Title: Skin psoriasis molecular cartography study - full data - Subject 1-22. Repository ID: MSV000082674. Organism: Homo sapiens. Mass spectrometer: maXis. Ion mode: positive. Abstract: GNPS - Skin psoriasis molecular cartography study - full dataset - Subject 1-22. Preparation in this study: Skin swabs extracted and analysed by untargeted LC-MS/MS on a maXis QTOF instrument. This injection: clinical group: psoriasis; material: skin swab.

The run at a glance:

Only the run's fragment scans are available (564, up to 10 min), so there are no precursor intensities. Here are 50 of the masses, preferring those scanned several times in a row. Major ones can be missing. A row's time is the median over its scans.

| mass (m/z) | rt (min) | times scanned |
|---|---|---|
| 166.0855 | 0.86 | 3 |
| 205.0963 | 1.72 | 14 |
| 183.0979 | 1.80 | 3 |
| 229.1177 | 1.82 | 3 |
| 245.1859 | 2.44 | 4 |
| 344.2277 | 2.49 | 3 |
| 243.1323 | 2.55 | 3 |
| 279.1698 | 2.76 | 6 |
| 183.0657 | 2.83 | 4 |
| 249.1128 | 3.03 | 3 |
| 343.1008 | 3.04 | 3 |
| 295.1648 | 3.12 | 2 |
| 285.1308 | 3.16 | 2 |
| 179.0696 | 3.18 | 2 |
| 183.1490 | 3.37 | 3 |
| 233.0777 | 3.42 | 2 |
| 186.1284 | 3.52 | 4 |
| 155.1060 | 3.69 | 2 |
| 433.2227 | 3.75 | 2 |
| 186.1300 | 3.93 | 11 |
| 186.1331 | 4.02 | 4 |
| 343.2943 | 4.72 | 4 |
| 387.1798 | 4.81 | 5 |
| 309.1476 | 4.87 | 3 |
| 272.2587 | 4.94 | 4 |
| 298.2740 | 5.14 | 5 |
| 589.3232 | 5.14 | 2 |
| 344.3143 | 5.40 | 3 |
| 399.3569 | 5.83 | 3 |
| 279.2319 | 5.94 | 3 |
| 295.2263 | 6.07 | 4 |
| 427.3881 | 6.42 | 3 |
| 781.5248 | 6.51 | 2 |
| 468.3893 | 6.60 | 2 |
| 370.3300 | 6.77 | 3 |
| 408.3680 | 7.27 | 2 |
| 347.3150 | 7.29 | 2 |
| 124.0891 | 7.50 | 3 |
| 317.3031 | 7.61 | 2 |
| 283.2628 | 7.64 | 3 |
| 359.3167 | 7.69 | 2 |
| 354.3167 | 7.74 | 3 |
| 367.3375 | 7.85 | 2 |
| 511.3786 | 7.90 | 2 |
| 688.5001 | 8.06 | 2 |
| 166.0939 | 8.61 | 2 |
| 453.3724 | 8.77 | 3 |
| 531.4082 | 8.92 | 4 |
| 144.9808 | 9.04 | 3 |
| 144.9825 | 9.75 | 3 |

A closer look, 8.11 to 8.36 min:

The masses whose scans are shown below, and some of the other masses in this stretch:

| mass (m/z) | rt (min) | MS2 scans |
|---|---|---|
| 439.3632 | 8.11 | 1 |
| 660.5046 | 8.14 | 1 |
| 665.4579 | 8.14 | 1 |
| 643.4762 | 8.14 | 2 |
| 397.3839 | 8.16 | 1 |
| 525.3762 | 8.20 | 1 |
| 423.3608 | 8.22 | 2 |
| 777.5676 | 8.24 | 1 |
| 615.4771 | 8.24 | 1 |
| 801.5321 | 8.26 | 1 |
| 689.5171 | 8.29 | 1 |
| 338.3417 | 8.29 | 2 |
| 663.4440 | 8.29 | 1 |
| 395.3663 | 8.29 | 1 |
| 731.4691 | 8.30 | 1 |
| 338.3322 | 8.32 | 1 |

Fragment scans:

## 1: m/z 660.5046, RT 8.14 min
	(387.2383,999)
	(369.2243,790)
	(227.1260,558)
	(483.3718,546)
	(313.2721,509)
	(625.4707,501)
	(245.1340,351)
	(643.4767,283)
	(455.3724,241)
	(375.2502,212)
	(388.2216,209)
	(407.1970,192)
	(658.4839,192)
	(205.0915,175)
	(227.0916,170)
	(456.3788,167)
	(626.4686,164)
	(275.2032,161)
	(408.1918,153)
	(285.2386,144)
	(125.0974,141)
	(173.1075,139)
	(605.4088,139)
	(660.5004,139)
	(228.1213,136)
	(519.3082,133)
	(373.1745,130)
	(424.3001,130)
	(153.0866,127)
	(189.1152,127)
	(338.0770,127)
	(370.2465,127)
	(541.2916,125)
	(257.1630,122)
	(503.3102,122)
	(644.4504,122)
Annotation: Composition C36H70NO9+; not identified further. A better scan would help confirm this.

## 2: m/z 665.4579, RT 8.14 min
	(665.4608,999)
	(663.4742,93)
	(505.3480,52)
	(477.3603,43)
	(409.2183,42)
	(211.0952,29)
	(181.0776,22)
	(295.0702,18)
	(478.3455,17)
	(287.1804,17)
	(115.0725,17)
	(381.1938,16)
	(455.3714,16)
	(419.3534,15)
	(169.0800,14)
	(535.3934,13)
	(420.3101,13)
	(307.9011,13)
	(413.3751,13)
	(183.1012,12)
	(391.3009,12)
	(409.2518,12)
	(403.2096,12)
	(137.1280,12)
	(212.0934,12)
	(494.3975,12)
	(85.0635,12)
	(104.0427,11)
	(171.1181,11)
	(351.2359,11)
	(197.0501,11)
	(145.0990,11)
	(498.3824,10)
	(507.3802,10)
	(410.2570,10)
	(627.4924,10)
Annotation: Composition C36H66NaO9+; not identified further. This ion alone may not settle the call.

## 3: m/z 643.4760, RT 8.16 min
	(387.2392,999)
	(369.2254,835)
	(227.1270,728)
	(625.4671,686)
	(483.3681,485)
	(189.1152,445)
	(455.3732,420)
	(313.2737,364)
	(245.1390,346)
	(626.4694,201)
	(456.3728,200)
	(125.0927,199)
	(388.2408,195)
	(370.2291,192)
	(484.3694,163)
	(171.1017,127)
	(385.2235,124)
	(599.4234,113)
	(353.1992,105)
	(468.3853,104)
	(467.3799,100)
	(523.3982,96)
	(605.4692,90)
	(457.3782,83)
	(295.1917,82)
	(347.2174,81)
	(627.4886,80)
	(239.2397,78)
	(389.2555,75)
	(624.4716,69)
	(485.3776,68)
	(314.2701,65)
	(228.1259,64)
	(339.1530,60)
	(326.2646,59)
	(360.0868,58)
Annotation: Ion formula probably C36H67O9+.
Annotated peaks: 625.4671 = C36H65O8+ (loss of H2O) | 523.3982 = C31H55O6+ | 483.3681 = C28H51O6+ | 455.3732 = C27H51O5+ | 389.2555 = C20H37O7+ | 387.2392 = C20H35O7+ | 385.2235 = C20H33O7+ | 369.2254 = C20H33O6+ | 313.2737 = C19H37O3+ | 295.1917 = C17H27O4+ | 245.1390 = C12H21O5+ | 227.1270 = C12H19O4+ | 171.1017 = C9H15O3+

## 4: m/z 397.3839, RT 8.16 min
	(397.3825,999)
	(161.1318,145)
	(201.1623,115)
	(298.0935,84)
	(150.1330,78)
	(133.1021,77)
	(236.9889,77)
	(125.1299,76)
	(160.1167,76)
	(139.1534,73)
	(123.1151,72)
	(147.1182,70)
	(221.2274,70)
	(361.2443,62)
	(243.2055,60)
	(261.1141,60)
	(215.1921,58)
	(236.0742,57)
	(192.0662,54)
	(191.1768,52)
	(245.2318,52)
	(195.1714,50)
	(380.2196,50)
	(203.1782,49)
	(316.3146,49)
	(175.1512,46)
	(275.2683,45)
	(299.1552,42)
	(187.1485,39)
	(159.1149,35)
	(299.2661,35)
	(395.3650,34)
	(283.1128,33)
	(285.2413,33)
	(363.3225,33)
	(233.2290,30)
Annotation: Composition C29H49+; not identified further. A better scan would help confirm this.

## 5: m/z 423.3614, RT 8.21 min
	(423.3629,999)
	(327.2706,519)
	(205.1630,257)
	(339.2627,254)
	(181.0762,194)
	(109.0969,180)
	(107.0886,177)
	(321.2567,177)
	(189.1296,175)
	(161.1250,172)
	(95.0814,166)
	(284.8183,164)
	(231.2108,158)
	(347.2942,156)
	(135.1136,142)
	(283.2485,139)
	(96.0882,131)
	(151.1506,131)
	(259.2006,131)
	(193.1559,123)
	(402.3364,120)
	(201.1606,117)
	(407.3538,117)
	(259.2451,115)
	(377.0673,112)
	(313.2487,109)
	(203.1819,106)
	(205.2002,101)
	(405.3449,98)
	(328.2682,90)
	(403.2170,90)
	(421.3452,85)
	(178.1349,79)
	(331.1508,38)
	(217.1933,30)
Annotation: Ion formula probably C30H47O+. Some main peaks are unassigned, so the spectrum may be mixed.

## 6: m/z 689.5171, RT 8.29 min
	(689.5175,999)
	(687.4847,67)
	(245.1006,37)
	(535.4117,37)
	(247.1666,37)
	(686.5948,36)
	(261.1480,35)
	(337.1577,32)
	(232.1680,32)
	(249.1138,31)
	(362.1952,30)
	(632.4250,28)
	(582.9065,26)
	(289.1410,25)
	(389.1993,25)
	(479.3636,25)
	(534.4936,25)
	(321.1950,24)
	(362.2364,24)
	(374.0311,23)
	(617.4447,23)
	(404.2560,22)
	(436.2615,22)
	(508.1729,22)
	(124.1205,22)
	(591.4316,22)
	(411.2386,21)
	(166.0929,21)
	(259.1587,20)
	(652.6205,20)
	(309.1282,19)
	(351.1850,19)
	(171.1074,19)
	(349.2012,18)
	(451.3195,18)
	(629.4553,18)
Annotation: Ion formula probably C36H74NaO10+. This ion alone may not settle the call.

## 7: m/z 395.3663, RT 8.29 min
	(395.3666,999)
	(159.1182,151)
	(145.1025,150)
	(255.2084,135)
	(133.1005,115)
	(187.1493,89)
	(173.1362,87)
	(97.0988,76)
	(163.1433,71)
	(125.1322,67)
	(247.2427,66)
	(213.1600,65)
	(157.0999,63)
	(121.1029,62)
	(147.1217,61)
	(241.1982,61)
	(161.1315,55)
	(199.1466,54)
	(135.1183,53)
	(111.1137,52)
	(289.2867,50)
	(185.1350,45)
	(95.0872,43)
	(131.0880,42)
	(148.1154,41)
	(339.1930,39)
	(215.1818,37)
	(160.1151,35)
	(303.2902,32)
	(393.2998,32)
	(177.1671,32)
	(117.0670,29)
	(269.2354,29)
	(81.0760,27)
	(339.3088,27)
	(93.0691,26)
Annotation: Composition C29H47+; not identified further.

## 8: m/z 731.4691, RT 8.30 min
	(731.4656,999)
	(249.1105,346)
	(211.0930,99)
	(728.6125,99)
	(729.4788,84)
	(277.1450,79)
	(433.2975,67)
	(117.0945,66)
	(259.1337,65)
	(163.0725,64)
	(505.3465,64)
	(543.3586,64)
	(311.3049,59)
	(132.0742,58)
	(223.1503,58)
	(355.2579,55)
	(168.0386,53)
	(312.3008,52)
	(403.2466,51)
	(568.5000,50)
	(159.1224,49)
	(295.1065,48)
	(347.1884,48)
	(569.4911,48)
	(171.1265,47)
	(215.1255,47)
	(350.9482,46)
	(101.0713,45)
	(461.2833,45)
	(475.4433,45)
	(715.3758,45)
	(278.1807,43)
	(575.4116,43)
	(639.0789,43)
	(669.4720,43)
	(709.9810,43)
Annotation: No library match. No confident formula. Fragments with one fitting formula: 101.0713 C4H9N2O+.

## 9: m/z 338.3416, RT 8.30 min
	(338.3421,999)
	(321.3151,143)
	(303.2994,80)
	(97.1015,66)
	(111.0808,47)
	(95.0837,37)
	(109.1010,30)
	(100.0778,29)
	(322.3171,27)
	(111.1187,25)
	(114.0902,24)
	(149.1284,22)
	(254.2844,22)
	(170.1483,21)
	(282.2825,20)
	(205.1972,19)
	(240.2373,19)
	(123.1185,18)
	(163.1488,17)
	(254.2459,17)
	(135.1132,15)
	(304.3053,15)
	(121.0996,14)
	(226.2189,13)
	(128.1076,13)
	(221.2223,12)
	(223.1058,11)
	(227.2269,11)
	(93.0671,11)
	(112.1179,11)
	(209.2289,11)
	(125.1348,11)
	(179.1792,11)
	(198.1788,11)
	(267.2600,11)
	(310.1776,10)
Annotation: Likely the lipid FA 22:1 amide (C22H43NO, [M+H]+). Estimated probability 0.75.
Annotated peaks: 338.3421 = C22H44NO+ precursor | 321.3151 = C22H41O+ (loss of NH3) | 254.2844 = C17H36N+ (loss of C5H8O) | 254.2459 = C16H32NO+ (loss of C6H12) | 179.1792 = C13H23+ | 163.1488 = C12H19+ | 128.1076 = C7H14NO+ | 114.0902 = C6H12NO+ | 111.0808 = C7H11O+ | 109.1010 = C8H13+ | 97.1015 = C7H13+

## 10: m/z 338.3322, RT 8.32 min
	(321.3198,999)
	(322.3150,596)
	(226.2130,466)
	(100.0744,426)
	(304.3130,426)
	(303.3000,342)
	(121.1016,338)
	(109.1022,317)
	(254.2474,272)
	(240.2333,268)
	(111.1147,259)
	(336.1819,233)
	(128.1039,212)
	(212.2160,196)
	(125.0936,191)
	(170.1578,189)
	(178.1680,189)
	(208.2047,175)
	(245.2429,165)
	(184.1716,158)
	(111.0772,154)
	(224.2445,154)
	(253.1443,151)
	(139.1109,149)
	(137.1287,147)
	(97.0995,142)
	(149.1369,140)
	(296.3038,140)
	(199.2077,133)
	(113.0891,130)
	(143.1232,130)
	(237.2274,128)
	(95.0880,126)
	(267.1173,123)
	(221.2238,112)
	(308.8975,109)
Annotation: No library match. No confident formula. Fragments with one fitting formula: 121.1016 C9H13+, 109.1022 C8H13+.

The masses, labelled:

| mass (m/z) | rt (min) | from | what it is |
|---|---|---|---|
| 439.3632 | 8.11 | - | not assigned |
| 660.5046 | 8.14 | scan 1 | probably C36H70NO9+ |
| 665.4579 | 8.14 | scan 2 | probably C36H66NaO9+ |
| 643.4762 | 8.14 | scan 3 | tentatively C36H67O9+ |
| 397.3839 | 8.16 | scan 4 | probably C29H49+ |
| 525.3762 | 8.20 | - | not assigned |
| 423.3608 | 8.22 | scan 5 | tentatively C30H47O+ (the spectrum may be mixed) |
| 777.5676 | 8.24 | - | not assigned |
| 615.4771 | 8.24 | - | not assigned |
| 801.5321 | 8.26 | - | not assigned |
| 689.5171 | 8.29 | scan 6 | tentatively C36H74NaO10+ |
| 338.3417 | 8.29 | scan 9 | likely FA 22:1 amide, C22H43NO [M+H]+, usually a lab contaminant |
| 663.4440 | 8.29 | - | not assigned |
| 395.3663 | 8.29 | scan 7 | probably C29H47+ |
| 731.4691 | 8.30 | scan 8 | not assigned |
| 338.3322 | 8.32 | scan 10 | not assigned |